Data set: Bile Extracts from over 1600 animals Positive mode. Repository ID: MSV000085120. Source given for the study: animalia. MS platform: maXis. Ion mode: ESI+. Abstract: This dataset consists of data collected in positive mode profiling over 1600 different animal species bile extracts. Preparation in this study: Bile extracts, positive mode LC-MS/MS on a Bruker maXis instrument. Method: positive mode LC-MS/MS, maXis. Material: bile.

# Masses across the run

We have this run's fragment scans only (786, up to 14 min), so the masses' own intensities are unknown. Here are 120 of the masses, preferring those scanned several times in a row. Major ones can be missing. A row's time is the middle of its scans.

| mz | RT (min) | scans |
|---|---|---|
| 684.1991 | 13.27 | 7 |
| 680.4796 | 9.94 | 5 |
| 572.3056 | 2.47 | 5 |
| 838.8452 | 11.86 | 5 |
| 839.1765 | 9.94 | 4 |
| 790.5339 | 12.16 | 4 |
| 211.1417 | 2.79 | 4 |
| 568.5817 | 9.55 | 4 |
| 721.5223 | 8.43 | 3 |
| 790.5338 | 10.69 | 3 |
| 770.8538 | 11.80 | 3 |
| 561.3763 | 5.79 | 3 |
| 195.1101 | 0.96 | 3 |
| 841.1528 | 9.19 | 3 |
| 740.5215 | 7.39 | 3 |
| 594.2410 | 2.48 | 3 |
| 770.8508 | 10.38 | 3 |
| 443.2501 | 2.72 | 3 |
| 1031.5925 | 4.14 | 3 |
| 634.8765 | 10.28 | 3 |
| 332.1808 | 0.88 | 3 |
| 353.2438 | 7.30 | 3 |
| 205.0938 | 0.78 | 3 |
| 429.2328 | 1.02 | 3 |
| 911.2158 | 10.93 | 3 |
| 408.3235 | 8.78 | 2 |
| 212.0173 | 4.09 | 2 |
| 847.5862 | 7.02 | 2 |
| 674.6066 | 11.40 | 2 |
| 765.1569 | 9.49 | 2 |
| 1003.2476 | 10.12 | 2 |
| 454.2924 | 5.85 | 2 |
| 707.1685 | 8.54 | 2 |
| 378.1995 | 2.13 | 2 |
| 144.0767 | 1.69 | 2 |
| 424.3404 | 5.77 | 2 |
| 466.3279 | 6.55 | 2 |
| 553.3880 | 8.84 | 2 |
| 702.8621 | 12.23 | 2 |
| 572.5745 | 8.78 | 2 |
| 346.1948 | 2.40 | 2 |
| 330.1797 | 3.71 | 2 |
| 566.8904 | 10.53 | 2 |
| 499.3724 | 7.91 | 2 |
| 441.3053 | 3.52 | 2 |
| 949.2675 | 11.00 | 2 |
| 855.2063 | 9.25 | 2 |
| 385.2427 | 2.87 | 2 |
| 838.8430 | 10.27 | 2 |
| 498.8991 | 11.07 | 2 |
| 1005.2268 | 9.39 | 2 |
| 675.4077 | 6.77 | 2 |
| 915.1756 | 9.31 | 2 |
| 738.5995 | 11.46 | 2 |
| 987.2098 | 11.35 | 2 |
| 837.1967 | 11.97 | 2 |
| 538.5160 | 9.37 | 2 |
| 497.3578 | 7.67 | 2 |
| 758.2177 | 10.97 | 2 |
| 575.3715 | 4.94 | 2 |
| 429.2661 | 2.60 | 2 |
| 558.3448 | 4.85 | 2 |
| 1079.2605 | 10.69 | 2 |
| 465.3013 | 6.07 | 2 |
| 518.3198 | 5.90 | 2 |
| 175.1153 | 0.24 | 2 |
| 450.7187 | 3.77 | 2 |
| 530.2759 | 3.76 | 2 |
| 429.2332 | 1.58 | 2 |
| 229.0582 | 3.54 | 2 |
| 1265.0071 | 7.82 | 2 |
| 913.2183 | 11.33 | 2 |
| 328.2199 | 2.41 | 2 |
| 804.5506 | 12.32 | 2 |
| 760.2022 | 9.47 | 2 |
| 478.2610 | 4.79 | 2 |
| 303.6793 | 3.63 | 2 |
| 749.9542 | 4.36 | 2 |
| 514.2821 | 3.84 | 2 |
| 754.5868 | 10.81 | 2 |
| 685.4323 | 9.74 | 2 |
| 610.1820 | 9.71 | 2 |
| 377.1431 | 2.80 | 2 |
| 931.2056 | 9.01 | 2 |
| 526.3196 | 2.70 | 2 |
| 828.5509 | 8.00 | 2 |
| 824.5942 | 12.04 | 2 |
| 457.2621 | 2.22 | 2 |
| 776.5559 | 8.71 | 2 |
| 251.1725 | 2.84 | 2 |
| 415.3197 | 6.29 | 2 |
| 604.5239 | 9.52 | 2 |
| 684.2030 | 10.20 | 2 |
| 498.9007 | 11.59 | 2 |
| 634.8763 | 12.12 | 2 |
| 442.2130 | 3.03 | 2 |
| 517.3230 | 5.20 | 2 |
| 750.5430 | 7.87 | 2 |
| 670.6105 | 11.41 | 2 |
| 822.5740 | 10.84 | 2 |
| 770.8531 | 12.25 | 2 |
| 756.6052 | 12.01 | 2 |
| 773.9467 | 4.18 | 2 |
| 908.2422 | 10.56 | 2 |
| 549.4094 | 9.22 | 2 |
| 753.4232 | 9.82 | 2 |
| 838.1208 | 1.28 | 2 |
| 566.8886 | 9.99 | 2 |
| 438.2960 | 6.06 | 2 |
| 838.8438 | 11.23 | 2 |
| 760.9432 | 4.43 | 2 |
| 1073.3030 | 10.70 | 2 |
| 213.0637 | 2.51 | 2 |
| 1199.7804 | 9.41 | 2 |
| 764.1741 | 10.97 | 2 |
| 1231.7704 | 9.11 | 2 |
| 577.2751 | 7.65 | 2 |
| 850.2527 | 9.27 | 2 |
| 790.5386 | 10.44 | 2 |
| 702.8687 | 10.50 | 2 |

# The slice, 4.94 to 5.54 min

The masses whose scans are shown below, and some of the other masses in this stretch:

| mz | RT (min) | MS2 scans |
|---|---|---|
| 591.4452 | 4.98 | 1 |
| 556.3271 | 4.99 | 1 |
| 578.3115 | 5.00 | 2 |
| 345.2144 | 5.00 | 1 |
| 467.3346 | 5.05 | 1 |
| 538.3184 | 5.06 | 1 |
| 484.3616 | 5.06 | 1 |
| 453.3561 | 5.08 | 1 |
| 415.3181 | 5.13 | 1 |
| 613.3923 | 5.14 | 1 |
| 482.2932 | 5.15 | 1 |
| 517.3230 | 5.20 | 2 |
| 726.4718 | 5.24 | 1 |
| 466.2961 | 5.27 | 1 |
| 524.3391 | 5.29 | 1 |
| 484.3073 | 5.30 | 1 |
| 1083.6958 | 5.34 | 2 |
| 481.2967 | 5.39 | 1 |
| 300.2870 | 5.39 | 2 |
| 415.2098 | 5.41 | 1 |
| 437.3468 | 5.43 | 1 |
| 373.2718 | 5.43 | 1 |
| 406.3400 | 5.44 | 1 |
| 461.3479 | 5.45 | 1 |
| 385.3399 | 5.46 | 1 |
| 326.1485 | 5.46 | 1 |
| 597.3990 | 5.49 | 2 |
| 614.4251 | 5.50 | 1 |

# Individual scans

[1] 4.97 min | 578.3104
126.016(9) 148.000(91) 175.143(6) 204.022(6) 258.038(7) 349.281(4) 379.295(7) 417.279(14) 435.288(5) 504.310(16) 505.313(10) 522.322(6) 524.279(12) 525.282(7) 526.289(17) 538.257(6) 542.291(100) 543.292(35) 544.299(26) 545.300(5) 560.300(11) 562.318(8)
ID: Likely formula C29H49NO7S ([M+Na]+, ion C29H49NNaO7S+).
Fragment ions: m/z 560.300 C29H47NNaO6S+ (loss of H2O)

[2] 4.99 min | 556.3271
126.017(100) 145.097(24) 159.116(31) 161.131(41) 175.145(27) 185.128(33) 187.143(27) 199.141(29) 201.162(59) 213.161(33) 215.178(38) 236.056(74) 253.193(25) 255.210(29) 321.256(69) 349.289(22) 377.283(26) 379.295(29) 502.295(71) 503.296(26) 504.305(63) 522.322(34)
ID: Elutes with scan 1, and together they fit one molecule, C29H49NO7S, as [M+Na]+ there and [M+H]+ here. So this ion is probably C29H50NO7S+.
Fragment ions: m/z 502.295 C29H44NO4S+ (loss of 3 H2O); m/z 321.256 C21H37S+; m/z 253.193 C19H25+; m/z 236.056 C8H14NO5S+; m/z 215.178 C16H23+; m/z 213.161 C16H21+; m/z 201.162 C15H21+; m/z 175.145 C13H19+; m/z 161.131 C12H17+; m/z 159.116 C12H15+; m/z 126.017 C5H4NO3+
Ranked candidates for C29H49NO7S [M+H]+: CC(C(=O)CCC(C)C1CCC2C3C(O)CC4CC(O)CCC4(C)C3CCC12C)C(=O)NCCS(=O)(=O)O (in silico) (23%); other (77%)

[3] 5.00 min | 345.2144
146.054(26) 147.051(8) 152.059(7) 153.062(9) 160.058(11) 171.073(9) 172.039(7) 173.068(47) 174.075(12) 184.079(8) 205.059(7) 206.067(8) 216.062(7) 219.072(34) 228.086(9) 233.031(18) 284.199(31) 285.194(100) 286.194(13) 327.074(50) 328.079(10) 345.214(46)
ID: Tentative composition C20H29N2O3+. This scan alone may not settle the call.
Fragment ions: m/z 345.214 precursor; m/z 285.194 C18H25N2O+ (loss of C2H4O2); m/z 284.199 C19H26NO+ (loss of CH3NO2); m/z 219.072 C11H11N2O3+; m/z 216.062 C12H10NO3+; m/z 205.059 C10H9N2O3+; m/z 173.068 C10H9N2O+; m/z 172.039 C10H6NO2+; m/z 171.073 C7H11N2O3+

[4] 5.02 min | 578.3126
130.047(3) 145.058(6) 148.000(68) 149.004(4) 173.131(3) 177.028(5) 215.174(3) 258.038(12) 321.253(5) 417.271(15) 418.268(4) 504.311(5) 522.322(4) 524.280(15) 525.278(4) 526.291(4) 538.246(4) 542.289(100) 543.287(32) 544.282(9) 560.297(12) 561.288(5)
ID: Likely formula C29H49NO7S ([M+Na]+, ion C29H49NNaO7S+).
Fragment ions: m/z 560.297 C29H47NNaO6S+ (loss of H2O)

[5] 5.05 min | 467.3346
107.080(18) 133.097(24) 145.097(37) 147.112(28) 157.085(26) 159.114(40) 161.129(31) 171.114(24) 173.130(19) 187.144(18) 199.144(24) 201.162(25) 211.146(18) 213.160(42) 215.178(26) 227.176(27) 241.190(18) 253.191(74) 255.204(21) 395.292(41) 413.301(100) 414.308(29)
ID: C27H46O6, seen as [M+H]+. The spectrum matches Varanic acid, CC(CCC(O)C(C)C(=O)O)C1CCC2C3C(O)CC4CC(O)CCC4(C)C3CC(O)C12C (MSI level 2).
Fragment ions: m/z 413.301 C27H41O3+ (loss of 3 H2O); m/z 395.292 C27H39O2+; m/z 253.191 C19H25+; m/z 241.190 C18H25+; m/z 227.176 C17H23+; m/z 215.178 C16H23+; m/z 213.160 C16H21+; m/z 211.146 C16H19+; m/z 201.162 C15H21+; m/z 199.144 C15H19+; m/z 173.130 C13H17+; m/z 171.114 C13H15+; m/z 159.114 C12H15+; m/z 157.085 C8H13O3+

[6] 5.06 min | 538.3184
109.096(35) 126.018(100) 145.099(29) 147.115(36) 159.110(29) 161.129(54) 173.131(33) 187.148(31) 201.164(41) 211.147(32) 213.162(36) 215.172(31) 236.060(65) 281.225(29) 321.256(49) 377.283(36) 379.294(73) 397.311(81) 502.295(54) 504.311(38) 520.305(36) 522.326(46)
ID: Tentative composition C29H48NO6S+. Likely class: Steroids and steroid derivatives.
Fragment ions: m/z 520.305 C29H46NO5S+ (loss of H2O); m/z 502.295 C29H44NO4S+ (loss of 2 H2O); m/z 397.311 C24H45O2S+; m/z 379.294 C27H39O+; m/z 213.162 C16H21+; m/z 211.147 C16H19+; m/z 173.131 C13H17+; m/z 161.129 C12H17+; m/z 147.115 C11H15+; m/z 145.099 C11H13+; m/z 126.018 C5H4NO3+
Ranked candidates for C29H49NO7S [M+H-H2O]+: CC(C(=O)CCC(C)C1CCC2C3C(O)CC4CC(O)CCC4(C)C3CCC12C)C(=O)NCCS(=O)(=O)O (in silico) (10%); other (90%)

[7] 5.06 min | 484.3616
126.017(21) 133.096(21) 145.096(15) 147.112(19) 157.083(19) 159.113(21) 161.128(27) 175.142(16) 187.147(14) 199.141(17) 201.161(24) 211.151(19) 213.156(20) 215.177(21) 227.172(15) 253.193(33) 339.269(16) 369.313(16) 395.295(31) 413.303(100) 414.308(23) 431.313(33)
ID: Appears at about the same time as scan 5, and together they fit one molecule, C27H46O6, as [M+H]+ there and [M+NH4]+ here. So this ion is probably C27H50NO6+.
Fragment ions: m/z 431.313 C27H43O4+ (loss of 2 H2O + NH3); m/z 413.303 C27H41O3+; m/z 395.295 C27H39O2+; m/z 369.313 C26H41O+; m/z 339.269 C24H35O+; m/z 253.193 C19H25+; m/z 215.177 C16H23+; m/z 201.161 C15H21+; m/z 187.147 C14H19+; m/z 157.083 C8H13O3+

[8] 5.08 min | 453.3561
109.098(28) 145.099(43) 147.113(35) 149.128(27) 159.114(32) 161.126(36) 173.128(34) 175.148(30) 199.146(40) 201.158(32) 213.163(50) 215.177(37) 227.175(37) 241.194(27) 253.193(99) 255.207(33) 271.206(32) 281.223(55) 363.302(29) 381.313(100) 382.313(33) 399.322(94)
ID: 5beta-cholestane-3alpha,7alpha,12alpha,24,26-pentol, CC(CO)C(O)CCC(C)C1CCC2C3C(O)CC4CC(O)CCC4(C)C3CC(O)C12C or a close isomer (C27H48O5, [M+H]+).

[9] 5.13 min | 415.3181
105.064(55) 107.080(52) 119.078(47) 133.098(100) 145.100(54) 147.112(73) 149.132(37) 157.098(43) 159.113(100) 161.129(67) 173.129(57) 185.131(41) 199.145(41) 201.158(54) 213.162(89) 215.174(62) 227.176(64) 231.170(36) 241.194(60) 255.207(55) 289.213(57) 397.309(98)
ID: Ion formula C27H43O3+; adduct and structure open.
Fragment ions: m/z 397.309 C27H41O2+ (loss of H2O); m/z 289.213 C19H29O2+; m/z 255.207 C19H27+; m/z 241.194 C18H25+; m/z 231.170 C16H23O+; m/z 227.176 C17H23+; m/z 213.162 C16H21+; m/z 199.145 C15H19+; m/z 185.131 C14H17+; m/z 173.129 C13H17+; m/z 161.129 C12H17+; m/z 157.098 C12H13+; m/z 149.132 C11H17+; m/z 145.100 C11H13+; m/z 133.098 C10H13+

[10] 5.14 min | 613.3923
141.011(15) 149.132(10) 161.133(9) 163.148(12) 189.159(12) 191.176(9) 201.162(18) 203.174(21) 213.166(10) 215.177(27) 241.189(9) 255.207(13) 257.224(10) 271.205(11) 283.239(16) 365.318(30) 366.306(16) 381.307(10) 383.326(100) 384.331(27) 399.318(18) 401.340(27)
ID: Likely formula C33H56O10 ([M+H]+, ion C33H57O10+). This scan alone may not settle the call.
Fragment ions: m/z 401.340 C27H45O2+; m/z 399.318 C27H43O2+; m/z 383.326 C27H43O+; m/z 283.239 C21H31+; m/z 271.205 C19H27O+; m/z 257.224 C19H29+; m/z 255.207 C19H27+; m/z 215.177 C16H23+; m/z 201.162 C15H21+; m/z 191.176 C14H23+; m/z 163.148 C12H19+; m/z 149.132 C11H17+

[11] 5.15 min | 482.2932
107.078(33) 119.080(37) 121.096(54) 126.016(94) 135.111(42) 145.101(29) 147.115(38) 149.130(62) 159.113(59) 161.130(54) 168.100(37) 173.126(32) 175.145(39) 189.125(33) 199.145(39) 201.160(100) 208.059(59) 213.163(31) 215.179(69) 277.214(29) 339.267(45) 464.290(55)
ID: Tentative composition C26H44NO5S+. Another ion of the same compound would help confirm this.
Fragment ions: m/z 208.059 C10H10NO4+; m/z 201.160 C15H21+; m/z 199.145 C15H19+; m/z 189.125 C13H17O+; m/z 175.145 C13H19+; m/z 168.100 C9H14NO2+; m/z 161.130 C12H17+; m/z 149.130 C11H17+; m/z 147.115 C11H15+; m/z 145.101 C11H13+; m/z 126.016 C5H4NO3+

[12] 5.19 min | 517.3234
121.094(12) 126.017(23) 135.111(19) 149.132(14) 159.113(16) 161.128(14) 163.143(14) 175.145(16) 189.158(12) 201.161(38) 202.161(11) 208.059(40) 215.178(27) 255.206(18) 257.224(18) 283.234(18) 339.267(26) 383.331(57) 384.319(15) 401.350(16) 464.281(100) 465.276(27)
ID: Likely formula C27H48O7S ([M+H]+, ion C27H49O7S+). This scan alone may not settle the call.
Fragment ions: m/z 383.331 C24H47OS+; m/z 257.224 C19H29+; m/z 255.206 C19H27+; m/z 201.161 C15H21+; m/z 175.145 C13H19+; m/z 149.132 C11H17+
Ranked candidates for C27H48O7S [M+H]+: CC(CCCC(C)C1CCC2C3C(O)CC4CC(O)CCC4(C)C3CC(O)C12C)COS(=O)(=O)O (in silico) (12%); other (88%)

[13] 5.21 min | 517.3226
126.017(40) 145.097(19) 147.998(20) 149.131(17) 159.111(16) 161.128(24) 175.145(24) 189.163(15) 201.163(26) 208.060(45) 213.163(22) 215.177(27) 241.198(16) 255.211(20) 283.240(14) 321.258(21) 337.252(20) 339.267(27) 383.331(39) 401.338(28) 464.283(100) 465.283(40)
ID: Likely formula C27H48O7S ([M+H]+, ion C27H49O7S+). This scan alone may not settle the call.
Fragment ions: m/z 401.338 C24H49O2S+; m/z 383.331 C24H47OS+; m/z 337.252 C21H37OS+; m/z 241.198 C15H29S+; m/z 215.177 C16H23+; m/z 175.145 C13H19+; m/z 149.131 C11H17+
Ranked candidates for C27H48O7S [M+H]+: CC(CCCC(C)C1CCC2C3C(O)CC4CC(O)CCC4(C)C3CC(O)C12C)COS(=O)(=O)O (in silico) (12%); other (88%)

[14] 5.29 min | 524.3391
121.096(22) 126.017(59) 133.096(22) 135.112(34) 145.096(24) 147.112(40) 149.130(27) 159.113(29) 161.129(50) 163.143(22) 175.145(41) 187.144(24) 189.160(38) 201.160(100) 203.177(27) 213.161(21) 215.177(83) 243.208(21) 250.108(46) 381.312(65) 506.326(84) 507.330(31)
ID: [M+H-H2O]+ of C29H51NO6S; a weak lead is 3alpha,7alpha-dihydroxy-5beta-cholestan-26-oyl taurine, CC(CCCC(C)C1CCC2C3C(O)CC4CC(O)CCC4(C)C3CCC12C)C(=O)NCCS(=O)(=O)O or something close to it.
Fragment ions: m/z 506.326 C29H48NO4S+ (loss of H2O); m/z 243.208 C18H27+; m/z 215.177 C16H23+; m/z 213.161 C16H21+; m/z 203.177 C15H23+; m/z 201.160 C15H21+; m/z 189.160 C14H21+; m/z 187.144 C14H19+; m/z 175.145 C13H19+; m/z 161.129 C12H17+; m/z 149.130 C11H17+; m/z 126.017 C5H4NO3+
Ranked candidates for C29H51NO6S [M+H-H2O]+: 3alpha,7alpha-dihydroxy-5beta-cholestan-26-oyl taurine, CC(CCCC(C)C1CCC2C3C(O)CC4CC(O)CCC4(C)C3CCC12C)C(=O)NCCS(=O)(=O)O (41%); other (59%)

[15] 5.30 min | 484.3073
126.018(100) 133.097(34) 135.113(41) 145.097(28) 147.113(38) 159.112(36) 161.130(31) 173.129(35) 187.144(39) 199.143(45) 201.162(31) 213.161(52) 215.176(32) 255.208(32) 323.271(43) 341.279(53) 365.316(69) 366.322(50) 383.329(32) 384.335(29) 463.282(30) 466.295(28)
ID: [M+H]+ of C26H45NO5S; probably Taurolithocholic acid, CC(CCC(=O)NCCS(=O)(=O)O)C1CCC2C3CCC4CC(O)CCC4(C)C3CCC12C or a near isomer.
Fragment ions: m/z 466.295 C26H44NO4S+ (loss of H2O); m/z 365.316 C24H45S+; m/z 341.279 C24H37O+; m/z 255.208 C19H27+; m/z 215.176 C16H23+; m/z 213.161 C16H21+; m/z 201.162 C15H21+; m/z 173.129 C13H17+; m/z 161.130 C12H17+; m/z 126.018 C5H4NO3+
Ranked candidates for C26H45NO5S [M+H]+: Taurolithocholic acid, CC(CCC(=O)NCCS(=O)(=O)O)C1CCC2C3CCC4CC(O)CCC4(C)C3CCC12C (38%); CC1CCC2(C)C(C1)CC(O)C1C3CCC(C(C)CCC(=O)NCCS(=O)(=O)O)C3CCC12 (6%); CC(CCC(=O)NCCS(=O)(=O)O)C1CCC2C3C(O)CC4CCCCC4(C)C3CCC12C (5%); CC(CCC(=O)NCCS(=O)(=O)O)C1CCC2C3CCC4CC(O)CCC4(C)C3CC(C)C12 (3%); other (48%)

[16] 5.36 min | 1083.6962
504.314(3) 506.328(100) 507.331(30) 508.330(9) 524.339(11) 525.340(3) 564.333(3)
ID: Ion formula C58H103N2O12S2+; adduct and structure open.

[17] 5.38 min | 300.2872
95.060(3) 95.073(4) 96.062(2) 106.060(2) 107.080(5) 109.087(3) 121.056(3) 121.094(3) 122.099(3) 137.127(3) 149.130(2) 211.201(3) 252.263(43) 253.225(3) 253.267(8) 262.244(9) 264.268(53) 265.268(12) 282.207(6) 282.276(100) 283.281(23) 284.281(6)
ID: Ion formula C18H38NO2+; adduct and structure open. This scan alone may not settle the call.
Fragment ions: m/z 282.276 C18H36NO+ (loss of H2O); m/z 264.268 C18H34N+ (loss of 2 H2O); m/z 252.263 C17H34N+ (loss of CH4O2)

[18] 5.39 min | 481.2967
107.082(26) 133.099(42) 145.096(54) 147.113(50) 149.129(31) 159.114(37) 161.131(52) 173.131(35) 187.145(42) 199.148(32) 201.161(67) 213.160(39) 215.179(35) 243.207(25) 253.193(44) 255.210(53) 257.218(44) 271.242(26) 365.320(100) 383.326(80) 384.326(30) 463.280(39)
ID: Likely formula C27H48O7S ([M+H-2H2O]+, ion C27H45O5S+).
Fragment ions: m/z 463.280 C27H43O4S+ (loss of H2O); m/z 383.326 C27H43O+ (loss of H2O4S); m/z 365.320 C24H45S+; m/z 253.193 C19H25+; m/z 243.207 C18H27+; m/z 213.160 C16H21+; m/z 201.161 C15H21+; m/z 187.145 C14H19+; m/z 173.131 C13H17+; m/z 161.131 C12H17+; m/z 159.114 C12H15+; m/z 149.129 C11H17+; m/z 133.099 C10H13+

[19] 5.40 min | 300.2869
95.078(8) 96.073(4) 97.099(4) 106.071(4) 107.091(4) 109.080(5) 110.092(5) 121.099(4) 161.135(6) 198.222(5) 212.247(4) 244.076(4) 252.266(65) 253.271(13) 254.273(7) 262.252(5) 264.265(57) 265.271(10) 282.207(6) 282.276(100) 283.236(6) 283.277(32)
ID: Likely formula C18H37NO2 ([M+H]+, ion C18H38NO2+). This scan alone may not settle the call.
Fragment ions: m/z 282.276 C18H36NO+ (loss of H2O); m/z 264.265 C18H34N+ (loss of 2 H2O); m/z 252.266 C17H34N+ (loss of CH4O2); m/z 97.099 C7H13+

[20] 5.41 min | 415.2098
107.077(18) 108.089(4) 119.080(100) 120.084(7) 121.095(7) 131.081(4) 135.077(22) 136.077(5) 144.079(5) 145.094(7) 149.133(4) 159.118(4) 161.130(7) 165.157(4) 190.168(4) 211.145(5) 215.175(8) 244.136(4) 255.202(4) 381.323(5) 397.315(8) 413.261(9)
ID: Likely formula C24H30O6 ([M+H]+, ion C24H31O6+). Some main peaks are unassigned, so the spectrum may be mixed.

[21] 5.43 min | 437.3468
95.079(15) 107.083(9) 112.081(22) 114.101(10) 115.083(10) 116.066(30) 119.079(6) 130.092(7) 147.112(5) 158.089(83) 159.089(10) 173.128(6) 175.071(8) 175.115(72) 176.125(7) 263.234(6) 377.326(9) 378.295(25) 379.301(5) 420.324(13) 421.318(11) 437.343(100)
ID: Ion formula C24H45N4O3+; adduct and structure open. This scan alone may not settle the call. Some main peaks are unassigned, so the spectrum may be mixed.

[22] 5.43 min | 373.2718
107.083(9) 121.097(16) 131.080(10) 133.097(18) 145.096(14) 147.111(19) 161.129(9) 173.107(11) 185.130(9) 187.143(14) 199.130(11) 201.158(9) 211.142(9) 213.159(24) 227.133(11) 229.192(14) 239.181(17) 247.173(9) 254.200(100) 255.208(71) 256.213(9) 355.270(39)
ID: Ion formula C24H37O3+; adduct and structure open.
Fragment ions: m/z 255.208 C19H27+; m/z 229.192 C17H25+; m/z 199.130 C11H19O3+; m/z 185.130 C14H17+; m/z 107.083 C8H11+

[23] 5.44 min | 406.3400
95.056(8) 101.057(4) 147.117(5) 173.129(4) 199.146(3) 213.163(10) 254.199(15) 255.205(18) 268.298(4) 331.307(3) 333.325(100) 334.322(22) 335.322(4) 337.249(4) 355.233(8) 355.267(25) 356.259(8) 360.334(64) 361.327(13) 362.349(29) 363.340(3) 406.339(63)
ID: Likely formula C24H43N3O2 ([M+H]+, ion C24H44N3O2+).
Fragment ions: m/z 406.339 precursor; m/z 362.349 C23H44N3+ (loss of CO2); m/z 360.334 C23H42N3+ (loss of CH2O2); m/z 334.322 C21H40N3+ (loss of C3H4O2); m/z 333.325 C22H41N2+ (loss of C2H3NO2); m/z 255.205 C14H27N2O2+; m/z 213.163 C16H21+; m/z 147.117 C11H15+

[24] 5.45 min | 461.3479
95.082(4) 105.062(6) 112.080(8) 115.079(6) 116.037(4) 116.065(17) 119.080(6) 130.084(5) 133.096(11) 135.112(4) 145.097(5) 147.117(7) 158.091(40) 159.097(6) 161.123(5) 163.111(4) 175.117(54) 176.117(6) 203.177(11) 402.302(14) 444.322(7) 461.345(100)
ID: Tentatively the lipid FA 20:4 amide of arginine (C26H44N4O3, [M+H]+).
Fragment ions: m/z 461.345 precursor; m/z 444.322 C26H42N3O3+ (loss of NH3); m/z 203.177 C15H23+; m/z 175.117 C6H15N4O2+; m/z 163.111 C11H15O+; m/z 158.091 C6H12N3O2+; m/z 147.117 C11H15+; m/z 145.097 C6H13N2O2+; m/z 135.112 C5H15N2O2+; m/z 133.096 C5H13N2O2+; m/z 130.084 C6H12NO2+; m/z 119.080 C4H11N2O2+

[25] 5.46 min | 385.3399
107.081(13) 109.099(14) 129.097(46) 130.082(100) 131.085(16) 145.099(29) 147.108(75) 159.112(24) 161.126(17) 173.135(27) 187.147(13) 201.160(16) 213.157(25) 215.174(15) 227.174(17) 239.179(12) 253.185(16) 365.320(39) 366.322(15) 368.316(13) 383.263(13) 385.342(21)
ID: Tentative composition C22H45N2O3+.

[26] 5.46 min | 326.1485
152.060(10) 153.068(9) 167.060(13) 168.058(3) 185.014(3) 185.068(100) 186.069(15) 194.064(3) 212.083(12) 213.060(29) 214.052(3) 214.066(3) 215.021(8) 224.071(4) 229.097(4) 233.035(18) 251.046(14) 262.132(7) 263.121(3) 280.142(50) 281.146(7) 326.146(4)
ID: Likely formula C18H19N3O3 ([M+H]+, ion C18H20N3O3+).
Fragment ions: m/z 326.146 precursor; m/z 280.142 C17H18N3O+ (loss of CH2O2); m/z 262.132 C17H16N3+ (loss of CH2O2 + H2O); m/z 185.068 C11H9N2O+; m/z 167.060 C11H7N2+; m/z 153.068 C12H9+
Ranked candidates for C18H19N3O3 [M+H]+: CC(C)CC(NC(=O)c1cc2c(cn1)[nH]c1ccccc12)C(=O)O (51%); CCC(C)C(NC(=O)c1cc2c(cn1)[nH]c1ccccc12)C(=O)O (7%); other (42%)

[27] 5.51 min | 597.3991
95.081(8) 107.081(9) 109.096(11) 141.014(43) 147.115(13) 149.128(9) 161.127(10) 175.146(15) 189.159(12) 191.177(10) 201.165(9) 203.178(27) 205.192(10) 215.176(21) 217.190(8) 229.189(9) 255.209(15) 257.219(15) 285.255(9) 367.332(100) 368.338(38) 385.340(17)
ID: Likely formula C33H56O9 ([M+H]+, ion C33H57O9+). Likely class: Steroids and steroid derivatives.
Fragment ions: m/z 385.340 C27H45O+; m/z 367.332 C27H43+; m/z 285.255 C21H33+; m/z 255.209 C19H27+; m/z 215.176 C16H23+; m/z 205.192 C15H25+; m/z 203.178 C15H23+; m/z 191.177 C14H23+; m/z 175.146 C13H19+; m/z 147.115 C11H15+

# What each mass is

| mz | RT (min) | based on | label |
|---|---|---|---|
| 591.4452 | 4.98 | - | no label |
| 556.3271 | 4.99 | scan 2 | probably C29H49NO7S [M+H]+ |
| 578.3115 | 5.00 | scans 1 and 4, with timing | probably [M+Na]+ of the molecule that gives 556.3271 (C29H49NO7S) |
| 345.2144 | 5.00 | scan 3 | tentatively C20H29N2O3+ |
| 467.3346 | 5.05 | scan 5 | putatively Varanic acid, C27H46O6 [M+H]+ |
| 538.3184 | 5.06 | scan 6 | tentatively C29H48NO6S+ |
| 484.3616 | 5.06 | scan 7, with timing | probably [M+NH4]+ of the molecule that gives 467.3346 (putatively Varanic acid) |
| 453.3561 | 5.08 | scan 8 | likely 5beta-cholestane-3alpha,7alpha,12alpha,24,26-pentol or an isomer, C27H48O5 [M+H]+ |
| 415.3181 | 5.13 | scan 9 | C27H43O3+ |
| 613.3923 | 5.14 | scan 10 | probably C33H56O10 [M+H]+ |
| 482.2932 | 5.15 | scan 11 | tentatively C26H44NO5S+ |
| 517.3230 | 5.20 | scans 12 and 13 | probably C27H48O7S [M+H]+ |
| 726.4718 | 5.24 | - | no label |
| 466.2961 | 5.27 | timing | probably [M+H-H2O]+ of the molecule that gives 484.3073 (likely Taurolithocholic acid or an isomer) |
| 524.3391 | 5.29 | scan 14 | tentatively 3alpha,7alpha-dihydroxy-5beta-cholestan-26-oyl taurine or an isomer, C29H51NO6S [M+H-H2O]+ |
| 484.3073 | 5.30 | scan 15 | likely Taurolithocholic acid or an isomer, C26H45NO5S [M+H]+ |
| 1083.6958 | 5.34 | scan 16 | C58H103N2O12S2+ |
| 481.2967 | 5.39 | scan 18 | probably C27H48O7S [M+H-2H2O]+ |
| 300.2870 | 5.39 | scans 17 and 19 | probably C18H37NO2 [M+H]+ |
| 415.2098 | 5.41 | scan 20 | probably C24H30O6 [M+H]+ (the spectrum may be mixed) |
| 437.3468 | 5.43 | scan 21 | probably C24H45N4O3+ (the spectrum may be mixed) |
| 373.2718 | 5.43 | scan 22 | C24H37O3+ |
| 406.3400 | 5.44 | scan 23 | probably C24H43N3O2 [M+H]+ |
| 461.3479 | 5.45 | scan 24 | tentatively FA 20:4 amide of arginine, C26H44N4O3 [M+H]+ |
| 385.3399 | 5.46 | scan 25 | tentatively C22H45N2O3+ |
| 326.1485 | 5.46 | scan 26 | probably C18H19N3O3 [M+H]+ |
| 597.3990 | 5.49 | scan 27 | probably C33H56O9 [M+H]+ |
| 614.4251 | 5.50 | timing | probably [M+NH4]+ of the molecule that gives 597.3990 (C33H56O9) |

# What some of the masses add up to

- At 4.99 min, 2 masses probably come from one molecule, C29H49NO7S: 556.3271 [M+H]+ and 578.3115 [M+Na]+.
- At 5.05 min, 2 masses probably come from one molecule, putatively Varanic acid (C27H46O6): 467.3346 [M+H]+ and 484.3616 [M+NH4]+.
- At 5.30 min, 2 masses probably come from one molecule, likely Taurolithocholic acid or an isomer (C26H45NO5S): 484.3073 [M+H]+ and 466.2961 [M+H-H2O]+.
- At 5.49 min, 2 masses probably come from one molecule, C33H56O9: 597.3990 [M+H]+ and 614.4251 [M+NH4]+.